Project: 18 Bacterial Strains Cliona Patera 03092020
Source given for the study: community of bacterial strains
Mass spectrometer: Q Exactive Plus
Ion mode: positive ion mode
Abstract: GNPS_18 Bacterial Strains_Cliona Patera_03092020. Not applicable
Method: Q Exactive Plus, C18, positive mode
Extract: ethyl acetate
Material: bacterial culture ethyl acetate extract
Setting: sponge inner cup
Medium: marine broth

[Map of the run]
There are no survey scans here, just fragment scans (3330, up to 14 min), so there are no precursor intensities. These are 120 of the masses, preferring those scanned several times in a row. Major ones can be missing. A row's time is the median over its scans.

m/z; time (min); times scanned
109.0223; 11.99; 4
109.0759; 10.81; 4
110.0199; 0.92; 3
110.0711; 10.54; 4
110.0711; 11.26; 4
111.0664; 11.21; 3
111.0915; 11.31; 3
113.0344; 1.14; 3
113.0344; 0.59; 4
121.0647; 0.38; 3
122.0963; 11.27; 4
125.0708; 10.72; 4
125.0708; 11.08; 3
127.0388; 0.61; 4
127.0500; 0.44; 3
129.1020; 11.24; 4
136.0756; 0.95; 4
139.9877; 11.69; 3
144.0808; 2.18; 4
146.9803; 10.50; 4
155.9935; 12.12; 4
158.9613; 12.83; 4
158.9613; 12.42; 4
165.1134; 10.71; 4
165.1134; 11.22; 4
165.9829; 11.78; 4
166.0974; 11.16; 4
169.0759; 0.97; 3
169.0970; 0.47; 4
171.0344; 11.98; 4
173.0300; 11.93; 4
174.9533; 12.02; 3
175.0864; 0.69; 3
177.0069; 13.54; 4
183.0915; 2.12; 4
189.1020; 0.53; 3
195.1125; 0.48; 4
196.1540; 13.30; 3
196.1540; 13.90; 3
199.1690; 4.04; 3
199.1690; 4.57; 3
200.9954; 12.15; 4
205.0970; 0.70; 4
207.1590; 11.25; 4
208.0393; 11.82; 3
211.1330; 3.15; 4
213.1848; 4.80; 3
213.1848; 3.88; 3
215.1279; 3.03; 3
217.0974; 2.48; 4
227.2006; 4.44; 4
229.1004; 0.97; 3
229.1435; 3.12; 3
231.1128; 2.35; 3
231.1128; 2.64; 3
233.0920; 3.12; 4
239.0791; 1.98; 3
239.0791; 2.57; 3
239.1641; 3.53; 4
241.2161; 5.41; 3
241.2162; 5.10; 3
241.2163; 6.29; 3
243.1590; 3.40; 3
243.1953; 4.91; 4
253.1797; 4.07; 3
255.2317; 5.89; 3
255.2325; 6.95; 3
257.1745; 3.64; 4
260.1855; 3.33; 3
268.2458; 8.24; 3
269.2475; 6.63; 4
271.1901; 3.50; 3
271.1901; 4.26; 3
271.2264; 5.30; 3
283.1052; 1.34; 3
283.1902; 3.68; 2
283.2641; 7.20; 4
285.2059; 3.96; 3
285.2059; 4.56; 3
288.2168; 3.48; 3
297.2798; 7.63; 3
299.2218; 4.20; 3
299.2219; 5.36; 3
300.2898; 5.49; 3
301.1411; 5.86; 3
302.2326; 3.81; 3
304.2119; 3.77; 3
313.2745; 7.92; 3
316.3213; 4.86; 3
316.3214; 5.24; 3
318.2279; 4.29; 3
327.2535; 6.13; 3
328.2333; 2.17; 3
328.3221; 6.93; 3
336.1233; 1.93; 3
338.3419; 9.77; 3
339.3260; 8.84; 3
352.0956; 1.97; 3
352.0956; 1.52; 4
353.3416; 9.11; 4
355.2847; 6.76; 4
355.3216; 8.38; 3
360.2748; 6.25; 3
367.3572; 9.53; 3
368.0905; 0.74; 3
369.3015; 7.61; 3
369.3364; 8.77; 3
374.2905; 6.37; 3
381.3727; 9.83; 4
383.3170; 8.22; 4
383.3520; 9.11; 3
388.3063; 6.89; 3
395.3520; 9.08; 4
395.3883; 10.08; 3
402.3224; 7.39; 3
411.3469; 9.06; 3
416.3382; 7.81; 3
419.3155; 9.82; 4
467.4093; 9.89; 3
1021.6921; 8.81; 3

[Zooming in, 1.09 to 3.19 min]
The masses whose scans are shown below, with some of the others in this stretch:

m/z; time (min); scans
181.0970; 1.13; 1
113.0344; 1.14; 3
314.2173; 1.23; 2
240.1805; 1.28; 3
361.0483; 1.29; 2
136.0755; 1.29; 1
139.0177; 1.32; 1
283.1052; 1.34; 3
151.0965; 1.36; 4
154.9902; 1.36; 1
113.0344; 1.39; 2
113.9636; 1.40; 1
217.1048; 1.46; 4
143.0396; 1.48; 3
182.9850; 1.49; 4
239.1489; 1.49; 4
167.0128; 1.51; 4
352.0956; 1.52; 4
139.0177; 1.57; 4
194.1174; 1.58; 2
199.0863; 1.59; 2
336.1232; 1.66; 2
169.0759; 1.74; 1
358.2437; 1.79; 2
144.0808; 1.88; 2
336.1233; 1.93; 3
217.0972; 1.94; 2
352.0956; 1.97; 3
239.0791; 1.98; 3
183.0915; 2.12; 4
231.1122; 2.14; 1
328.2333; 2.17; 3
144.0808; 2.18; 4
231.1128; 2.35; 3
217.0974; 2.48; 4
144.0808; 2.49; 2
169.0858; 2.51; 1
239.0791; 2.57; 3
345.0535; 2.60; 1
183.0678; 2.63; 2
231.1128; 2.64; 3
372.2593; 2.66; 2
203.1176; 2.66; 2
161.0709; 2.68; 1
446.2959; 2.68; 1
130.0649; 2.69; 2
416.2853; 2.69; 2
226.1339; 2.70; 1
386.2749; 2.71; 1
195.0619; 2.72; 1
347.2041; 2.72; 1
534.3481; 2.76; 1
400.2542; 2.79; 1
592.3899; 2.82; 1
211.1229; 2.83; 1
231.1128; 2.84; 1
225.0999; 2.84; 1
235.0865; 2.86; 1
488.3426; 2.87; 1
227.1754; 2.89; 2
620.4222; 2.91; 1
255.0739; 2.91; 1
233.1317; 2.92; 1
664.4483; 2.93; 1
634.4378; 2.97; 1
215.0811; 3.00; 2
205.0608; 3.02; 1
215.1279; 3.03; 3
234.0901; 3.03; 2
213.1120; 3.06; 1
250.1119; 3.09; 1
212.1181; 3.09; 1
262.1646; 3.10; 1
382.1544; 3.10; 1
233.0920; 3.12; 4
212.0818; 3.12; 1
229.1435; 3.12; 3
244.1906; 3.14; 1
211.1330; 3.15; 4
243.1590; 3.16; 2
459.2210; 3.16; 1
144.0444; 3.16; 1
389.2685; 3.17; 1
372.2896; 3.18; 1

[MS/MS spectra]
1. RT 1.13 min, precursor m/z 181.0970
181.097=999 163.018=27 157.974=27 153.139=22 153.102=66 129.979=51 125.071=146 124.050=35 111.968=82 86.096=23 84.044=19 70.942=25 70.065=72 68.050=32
Tentative composition C9H13N2O2+. May be an in-source fragment.

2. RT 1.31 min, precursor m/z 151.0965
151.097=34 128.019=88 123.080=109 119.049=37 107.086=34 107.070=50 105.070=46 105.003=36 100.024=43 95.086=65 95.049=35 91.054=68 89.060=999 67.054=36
[M+H]+ of C6H14O4; best candidate, uncertain: Triethylene glycol, OCCOCCOCCO. Class: Organooxygen compounds.
Annotated peaks: 89.060 C4H9O2+ (loss of C2H6O2); 107.070 C4H11O3+ (loss of C2H4O); 151.097 precursor
Candidates for C6H14O4 [M+H]+, with the chance of each: Triethylene glycol, OCCOCCOCCO (0.55); something else (0.45)

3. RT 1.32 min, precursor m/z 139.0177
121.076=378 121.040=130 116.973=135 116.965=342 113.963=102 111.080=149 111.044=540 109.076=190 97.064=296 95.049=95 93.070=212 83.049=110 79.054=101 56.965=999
Formula: undetermined. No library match.

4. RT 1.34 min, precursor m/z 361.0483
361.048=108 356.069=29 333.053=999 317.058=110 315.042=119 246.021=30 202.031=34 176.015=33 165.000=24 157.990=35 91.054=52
Mass differences fit CO to 333.053, CO2 to 317.058, CH2O2 to 315.042. Fragments with one fitting formula: 91.054 C7H7+. Formula: undetermined. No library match.

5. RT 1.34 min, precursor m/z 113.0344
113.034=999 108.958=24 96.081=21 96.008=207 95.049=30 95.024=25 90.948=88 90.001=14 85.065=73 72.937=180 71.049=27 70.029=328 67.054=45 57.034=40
[M+H]+ of C4H4N2O2; best candidate, uncertain: Uracil, O=c1cc[nH]c(=O)[nH]1.
Annotated peaks: 57.034 C3H5O+ (loss of CN2O); 70.029 C3H4NO+ (loss of HNCO); 95.024 C4H3N2O+ (loss of H2O); 96.008 C4H2NO2+ (loss of NH3); 113.034 precursor
Candidates for C4H4N2O2 [M+H]+, with the chance of each: Uracil, O=c1cc[nH]c(=O)[nH]1 (0.61); something else (0.39)

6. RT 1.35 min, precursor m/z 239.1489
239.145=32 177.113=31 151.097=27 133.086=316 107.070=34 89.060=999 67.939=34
Likely pentaethylene glycol, OCCOCCOCCOCCOCCO (C10H22O6, [M+H]+).
Annotated peaks: 89.060 C4H9O2+ (*CCOCCO); 133.086 C6H13O3+ (*CCOCCOCCO)
Candidates for C10H22O6 [M+H]+, with the chance of each: pentaethylene glycol, OCCOCCOCCOCCOCCO (0.90); something else (0.10)

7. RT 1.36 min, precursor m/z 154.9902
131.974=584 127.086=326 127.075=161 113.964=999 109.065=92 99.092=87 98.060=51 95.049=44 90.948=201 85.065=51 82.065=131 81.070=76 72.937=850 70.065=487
Probably not a sample metabolite as such: iron adduct ion, FeC4H7N2O+.

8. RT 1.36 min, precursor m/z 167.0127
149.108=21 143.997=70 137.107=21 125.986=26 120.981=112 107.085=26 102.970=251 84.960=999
Reads as inorganic or metal-containing ion.

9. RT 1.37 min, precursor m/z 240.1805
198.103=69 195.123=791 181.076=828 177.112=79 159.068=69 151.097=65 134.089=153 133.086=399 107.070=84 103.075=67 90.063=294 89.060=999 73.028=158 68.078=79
Tentative composition C10H26NO5+.
Annotated peaks: 73.028 C3H5O2+; 89.060 C4H9O2+; 103.075 C5H11O2+; 107.070 C4H11O3+ (loss of C6H15NO2); 151.097 C6H15O4+ (loss of C4H11NO); 177.112 C8H17O4+; 195.123 C8H19O5+ (loss of C2H7N)
Candidates for C10H22O5 [M+NH4]+, with the chance of each: 3,6,9,12-Tetraoxatetradecan-1-ol, CCOCCOCCOCCOCCO (0.44); something else (0.56)

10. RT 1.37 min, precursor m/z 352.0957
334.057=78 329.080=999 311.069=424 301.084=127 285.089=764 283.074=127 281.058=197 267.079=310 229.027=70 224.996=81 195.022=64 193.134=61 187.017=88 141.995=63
Probably not a sample metabolite as such: iron adduct ion, FeC14H22N3O4+.

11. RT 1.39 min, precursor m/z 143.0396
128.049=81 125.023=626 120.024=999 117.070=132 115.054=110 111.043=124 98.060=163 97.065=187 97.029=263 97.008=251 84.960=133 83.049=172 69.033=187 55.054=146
Fragments with one fitting formula: 98.060 C5H8NO+, 97.065 C6H9O+, 83.049 C5H7O+, 69.033 C4H5O+. Formula: undetermined. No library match.

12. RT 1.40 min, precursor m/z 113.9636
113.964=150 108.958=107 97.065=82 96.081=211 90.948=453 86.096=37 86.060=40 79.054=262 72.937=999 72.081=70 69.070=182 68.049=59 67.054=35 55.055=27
Probably not a sample metabolite as such: iron adduct ion, FeC2H4NO+.

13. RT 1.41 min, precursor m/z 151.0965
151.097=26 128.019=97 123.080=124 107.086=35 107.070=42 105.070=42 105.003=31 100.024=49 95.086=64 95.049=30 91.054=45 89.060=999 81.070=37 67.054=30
[M+H]+ of C6H14O4; best candidate, uncertain: Triethylene glycol, OCCOCCOCCO. Class: Organooxygen compounds.
Annotated peaks: 89.060 C4H9O2+ (loss of C2H6O2); 107.070 C4H11O3+ (loss of C2H4O); 151.097 precursor
Candidates for C6H14O4 [M+H]+, with the chance of each: Triethylene glycol, OCCOCCOCCO (0.55); something else (0.45)

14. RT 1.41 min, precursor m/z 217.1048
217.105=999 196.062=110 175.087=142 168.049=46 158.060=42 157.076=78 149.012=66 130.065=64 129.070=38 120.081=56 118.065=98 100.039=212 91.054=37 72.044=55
Fragments with one fitting formula: 129.070 C10H9+, 120.081 C8H10N+, 118.065 C8H8N+, 91.054 C7H7+, 72.044 C3H6NO+. Commonly read as 120.081 (phenylalanine immonium), 91.054 (benzyl or tropylium), though other structures fit. Formula: undetermined. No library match.

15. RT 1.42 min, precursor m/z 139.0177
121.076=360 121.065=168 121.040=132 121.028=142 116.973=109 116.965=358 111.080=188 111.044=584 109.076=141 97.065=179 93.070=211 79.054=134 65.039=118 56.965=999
Fragments with one fitting formula: 65.039 C5H5+. Formula: undetermined. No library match.

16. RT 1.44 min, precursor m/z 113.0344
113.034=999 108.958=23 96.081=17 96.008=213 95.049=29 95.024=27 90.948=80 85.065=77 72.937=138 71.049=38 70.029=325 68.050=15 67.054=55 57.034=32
[M+H]+ of C4H4N2O2; best candidate, uncertain: Uracil, O=c1cc[nH]c(=O)[nH]1.
Annotated peaks: 57.034 C3H5O+ (loss of CN2O); 70.029 C3H4NO+ (loss of HNCO); 95.024 C4H3N2O+ (loss of H2O); 96.008 C4H2NO2+ (loss of NH3); 113.034 precursor
Candidates for C4H4N2O2 [M+H]+, with the chance of each: Uracil, O=c1cc[nH]c(=O)[nH]1 (0.60); something else (0.40)

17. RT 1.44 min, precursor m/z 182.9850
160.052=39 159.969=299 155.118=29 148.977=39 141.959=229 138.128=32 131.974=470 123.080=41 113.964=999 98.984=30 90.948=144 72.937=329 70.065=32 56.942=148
Reads as inorganic or metal-containing ion.

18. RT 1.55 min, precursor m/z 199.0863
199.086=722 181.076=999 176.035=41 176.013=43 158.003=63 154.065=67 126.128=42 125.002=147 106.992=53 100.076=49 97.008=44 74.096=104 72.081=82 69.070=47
Tentative composition C12H11N2O+. This ion alone may not settle the call.
Annotated peaks: 154.065 C11H8N+ (loss of CH3NO); 181.076 C12H9N2+ (loss of H2O); 199.086 precursor

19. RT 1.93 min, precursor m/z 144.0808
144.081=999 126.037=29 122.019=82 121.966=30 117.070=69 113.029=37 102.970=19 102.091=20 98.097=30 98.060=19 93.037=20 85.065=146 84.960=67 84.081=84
Tentative composition C10H10N+.

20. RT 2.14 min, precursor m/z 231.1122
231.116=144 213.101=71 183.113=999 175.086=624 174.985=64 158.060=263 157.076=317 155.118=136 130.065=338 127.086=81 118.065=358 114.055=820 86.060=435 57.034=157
Composition C13H15N2O2+; not identified further. Class: Indoles and derivatives.
Annotated peaks: 57.034 C3H5O+ (loss of C10H10N2O); 86.060 C4H8NO+ (loss of C9H7NO); 114.055 C5H8NO2+ (loss of C8H7N); 118.065 C8H8N+ (loss of C5H7NO2); 127.086 C6H11N2O+ (loss of C7H4O); 130.065 C9H8N+ (loss of C4H7NO2); 157.076 C10H9N2+ (loss of C3H6O2); 158.060 C10H8NO+ (loss of C3H7NO); 175.086 C10H11N2O+ (loss of C3H4O); 213.101 C13H13N2O+ (loss of H2O)

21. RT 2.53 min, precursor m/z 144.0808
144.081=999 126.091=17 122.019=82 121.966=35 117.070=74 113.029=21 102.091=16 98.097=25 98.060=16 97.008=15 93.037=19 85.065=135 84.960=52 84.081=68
Tentative composition C10H10N+.

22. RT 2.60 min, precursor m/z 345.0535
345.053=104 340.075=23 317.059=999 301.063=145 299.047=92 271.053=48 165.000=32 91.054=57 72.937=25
Mass differences fit CO to 317.059, CO2 to 301.063. Fragments with one fitting formula: 91.054 C7H7+. Formula: undetermined. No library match.

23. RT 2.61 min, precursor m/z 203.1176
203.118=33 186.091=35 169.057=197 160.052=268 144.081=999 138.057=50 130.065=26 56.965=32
[M+H]+ of C12H14N2O; a weak lead is N-Acetyltryptamine, CC(=O)NCCc1c[nH]c2ccccc12 or something close to it.
Annotated peaks: 144.081 C10H10N+ (loss of C2H5NO); 203.118 precursor
Candidates for C12H14N2O [M+H]+, with the chance of each: N-Acetyltryptamine, CC(=O)NCCc1c[nH]c2ccccc12 (0.29); something else (0.71)

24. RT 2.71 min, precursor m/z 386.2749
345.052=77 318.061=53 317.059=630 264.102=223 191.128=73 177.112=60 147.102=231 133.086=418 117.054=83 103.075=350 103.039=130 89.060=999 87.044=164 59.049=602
Ion C17H40NO8+, likely [M+NH4]+ of C17H36O8; structure open.
Annotated peaks: 59.049 C3H7O+; 87.044 C4H7O2+; 89.060 C4H9O2+; 103.039 C4H7O3+; 103.075 C5H11O2+; 117.054 C5H9O3+; 133.086 C6H13O3+; 147.102 C7H15O3+; 177.112 C8H17O4+; 191.128 C9H19O4+
Candidates for C17H36O8 [M+NH4]+, with the chance of each: CC(CO)OCC(C)OCC(C)OCCOCCOCCOCCO (in silico) (0.15); CCCOCCOCCOCCOCCOCCOCCOCCO (0.04); something else (0.81)

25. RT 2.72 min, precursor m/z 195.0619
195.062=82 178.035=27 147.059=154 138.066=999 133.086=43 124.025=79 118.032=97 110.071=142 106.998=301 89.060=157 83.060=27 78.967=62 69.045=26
Tentative composition C6H15N2OS2+. This spectrum alone may not be enough to confirm it.

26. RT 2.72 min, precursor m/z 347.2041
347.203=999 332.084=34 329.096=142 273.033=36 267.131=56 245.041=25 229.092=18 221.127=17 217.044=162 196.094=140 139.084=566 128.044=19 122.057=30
Composition C15H32NaO7+; not identified further. This ion alone may not settle the call.

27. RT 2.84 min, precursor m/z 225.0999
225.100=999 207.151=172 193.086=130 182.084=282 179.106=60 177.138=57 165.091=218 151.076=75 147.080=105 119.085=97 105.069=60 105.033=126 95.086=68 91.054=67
Fragments with one fitting formula: 151.076 C9H11O2+, 119.085 C9H11+, 105.069 C8H9+, 95.086 C7H11+, 91.054 C7H7+. Commonly read as 91.054 (benzyl or tropylium), though other structures fit. Formula: undetermined. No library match.

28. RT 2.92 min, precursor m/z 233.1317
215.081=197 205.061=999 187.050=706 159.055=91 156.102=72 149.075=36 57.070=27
Tentative composition C10H21N2O2S+. This spectrum alone may not be enough to confirm it.

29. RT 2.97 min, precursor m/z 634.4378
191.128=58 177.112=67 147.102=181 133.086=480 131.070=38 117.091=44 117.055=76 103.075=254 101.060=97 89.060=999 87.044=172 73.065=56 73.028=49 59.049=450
Ion C29H64NO13+, likely [M+NH4]+ of C29H60O13; structure open. Class: Organooxygen compounds.
Annotated peaks: 59.049 C3H7O+; 73.028 C3H5O2+; 73.065 C4H9O+; 87.044 C4H7O2+; 89.060 C4H9O2+; 101.060 C5H9O2+; 103.075 C5H11O2+; 117.055 C5H9O3+; 117.091 C6H13O2+; 133.086 C6H13O3+; 147.102 C7H15O3+; 177.112 C8H17O4+; 191.128 C9H19O4+
Candidates for C29H60O13 [M+NH4]+, with the chance of each: CCCCOCCOCCOCCOCCOCCOCCOCCOCCOCCOCCOCCOCCOC (0.14); something else (0.86)

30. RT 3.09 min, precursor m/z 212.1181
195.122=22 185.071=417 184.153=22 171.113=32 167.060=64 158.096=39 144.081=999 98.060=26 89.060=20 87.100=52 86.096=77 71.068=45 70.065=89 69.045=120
Ion C13H14N3+, likely [M+H]+ of C13H13N3; structure open.
Annotated peaks: 69.045 C3H5N2+ (loss of C10H9N); 70.065 C4H8N+ (loss of C9H6N2); 144.081 C10H10N+ (loss of C3H4N2); 167.060 C11H7N2+ (loss of C2H7N)
Candidates for C13H13N3 [M+H]+, with the chance of each: N#CCN1CCc2c([nH]c3ccccc23)C1 (in silico) (0.12); N#CCN1CCc2[nH]c3ccccc3c2C1 (in silico) (0.06); something else (0.82)

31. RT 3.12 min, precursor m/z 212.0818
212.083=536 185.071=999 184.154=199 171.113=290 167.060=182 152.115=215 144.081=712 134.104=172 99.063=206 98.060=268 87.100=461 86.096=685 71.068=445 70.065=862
Ion C12H10N3O+, likely [M+H]+ of C12H9N3O; structure open.

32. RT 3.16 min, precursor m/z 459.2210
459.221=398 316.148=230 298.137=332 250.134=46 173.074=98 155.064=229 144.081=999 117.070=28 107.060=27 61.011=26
Tentative composition C27H31N4OS+.
Annotated peaks: 144.081 C10H10N+; 155.064 C7H11N2S+; 173.074 C7H13N2OS+; 250.134 C16H16N3+; 298.137 C17H20N3S+ (loss of C10H11NO); 316.148 C17H22N3OS+ (loss of C10H9N); 459.221 precursor

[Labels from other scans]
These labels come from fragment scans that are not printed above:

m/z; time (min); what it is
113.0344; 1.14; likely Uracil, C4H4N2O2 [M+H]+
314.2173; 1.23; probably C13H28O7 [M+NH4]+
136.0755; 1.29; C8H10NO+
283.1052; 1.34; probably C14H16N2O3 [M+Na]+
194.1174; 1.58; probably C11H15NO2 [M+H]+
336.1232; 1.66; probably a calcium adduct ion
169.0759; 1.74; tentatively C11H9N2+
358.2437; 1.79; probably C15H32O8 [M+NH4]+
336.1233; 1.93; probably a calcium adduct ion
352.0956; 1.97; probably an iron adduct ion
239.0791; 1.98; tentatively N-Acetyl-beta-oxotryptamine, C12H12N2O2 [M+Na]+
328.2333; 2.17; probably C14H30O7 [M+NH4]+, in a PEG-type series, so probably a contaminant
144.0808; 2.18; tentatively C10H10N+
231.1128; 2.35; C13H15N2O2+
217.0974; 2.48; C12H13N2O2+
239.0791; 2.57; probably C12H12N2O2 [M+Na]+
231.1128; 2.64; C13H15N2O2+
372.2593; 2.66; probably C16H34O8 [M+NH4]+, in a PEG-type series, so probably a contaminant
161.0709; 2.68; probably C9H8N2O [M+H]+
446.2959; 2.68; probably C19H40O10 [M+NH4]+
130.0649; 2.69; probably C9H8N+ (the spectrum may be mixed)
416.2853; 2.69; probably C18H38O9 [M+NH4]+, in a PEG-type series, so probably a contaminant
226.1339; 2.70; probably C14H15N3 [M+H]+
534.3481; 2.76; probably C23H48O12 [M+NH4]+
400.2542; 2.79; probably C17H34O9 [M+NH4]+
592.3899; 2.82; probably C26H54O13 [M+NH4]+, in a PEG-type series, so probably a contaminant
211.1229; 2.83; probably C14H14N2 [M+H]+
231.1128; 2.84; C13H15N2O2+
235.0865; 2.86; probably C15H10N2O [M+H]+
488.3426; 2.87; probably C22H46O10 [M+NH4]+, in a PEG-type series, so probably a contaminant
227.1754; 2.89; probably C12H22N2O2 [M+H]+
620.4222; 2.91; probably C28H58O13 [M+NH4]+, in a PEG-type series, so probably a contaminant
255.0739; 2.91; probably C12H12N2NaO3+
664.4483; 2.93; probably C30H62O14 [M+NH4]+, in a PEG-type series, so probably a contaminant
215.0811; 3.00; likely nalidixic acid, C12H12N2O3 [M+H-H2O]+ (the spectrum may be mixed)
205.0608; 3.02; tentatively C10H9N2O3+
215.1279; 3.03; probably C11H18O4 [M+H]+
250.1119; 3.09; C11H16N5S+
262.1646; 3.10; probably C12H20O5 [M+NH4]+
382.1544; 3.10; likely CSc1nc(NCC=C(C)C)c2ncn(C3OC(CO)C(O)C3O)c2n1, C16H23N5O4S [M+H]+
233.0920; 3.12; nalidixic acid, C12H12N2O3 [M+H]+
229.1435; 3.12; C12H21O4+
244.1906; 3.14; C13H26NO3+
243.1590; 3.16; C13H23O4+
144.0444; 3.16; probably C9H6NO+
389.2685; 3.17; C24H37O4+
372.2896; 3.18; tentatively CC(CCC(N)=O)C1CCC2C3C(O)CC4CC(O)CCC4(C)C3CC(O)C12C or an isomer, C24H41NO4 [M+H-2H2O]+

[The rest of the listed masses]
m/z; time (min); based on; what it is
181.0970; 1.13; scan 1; tentatively C9H13N2O2+
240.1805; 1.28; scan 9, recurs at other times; tentatively C10H26NO5+ (perhaps background, or a peak's tail)
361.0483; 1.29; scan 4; unassigned
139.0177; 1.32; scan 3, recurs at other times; unassigned (perhaps background, or a peak's tail)
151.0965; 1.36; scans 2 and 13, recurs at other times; tentatively Triethylene glycol, C6H14O4 [M+H]+, usually a lab contaminant (perhaps background, or a peak's tail)
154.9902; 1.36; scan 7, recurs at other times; probably an iron adduct ion (perhaps background, or a peak's tail)
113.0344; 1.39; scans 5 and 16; tentatively Uracil, C4H4N2O2 [M+H]+
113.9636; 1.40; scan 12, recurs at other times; probably an iron adduct ion (perhaps background, or a peak's tail)
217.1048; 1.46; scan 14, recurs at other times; unassigned (perhaps background, or a peak's tail)
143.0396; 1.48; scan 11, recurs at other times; unassigned (perhaps background, or a peak's tail)
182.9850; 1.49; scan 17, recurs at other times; probably an inorganic or metal-containing ion (perhaps background, or a peak's tail)
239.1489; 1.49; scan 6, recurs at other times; likely pentaethylene glycol, C10H22O6 [M+H]+, usually a lab contaminant (perhaps background, or a peak's tail)
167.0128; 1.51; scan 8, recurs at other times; probably an inorganic or metal-containing ion (perhaps background, or a peak's tail)
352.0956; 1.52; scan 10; probably an iron adduct ion
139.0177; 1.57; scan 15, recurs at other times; unassigned (perhaps background, or a peak's tail)
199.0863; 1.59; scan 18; tentatively C12H11N2O+
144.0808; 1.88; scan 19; tentatively C10H10N+
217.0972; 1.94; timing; probably [M+H]+ of the molecule that gives 239.0791 (tentatively N-Acetyl-beta-oxotryptamine)
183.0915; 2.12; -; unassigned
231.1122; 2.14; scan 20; C13H15N2O2+
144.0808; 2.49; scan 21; tentatively C10H10N+
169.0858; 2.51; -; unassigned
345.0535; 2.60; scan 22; unassigned
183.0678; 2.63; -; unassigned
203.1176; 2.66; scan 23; tentatively N-Acetyltryptamine or an isomer, C12H14N2O [M+H]+
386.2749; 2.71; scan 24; probably C17H36O8 [M+NH4]+, in a PEG-type series, so probably a contaminant
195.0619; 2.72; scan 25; tentatively C6H15N2OS2+
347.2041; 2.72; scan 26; probably C15H32NaO7+
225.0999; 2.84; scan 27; unassigned
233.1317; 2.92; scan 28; tentatively C10H21N2O2S+
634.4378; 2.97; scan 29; probably C29H60O13 [M+NH4]+
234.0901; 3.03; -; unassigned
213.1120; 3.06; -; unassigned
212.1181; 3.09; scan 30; probably C13H13N3 [M+H]+
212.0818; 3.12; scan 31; probably C12H9N3O [M+H]+
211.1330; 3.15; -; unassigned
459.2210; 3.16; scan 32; tentatively C27H31N4OS+

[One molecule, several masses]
- At 1.98 min, 2 masses probably come from one molecule, tentatively N-Acetyl-beta-oxotryptamine (C12H12N2O2): 239.0791 [M+Na]+ and 217.0972 [M+H]+.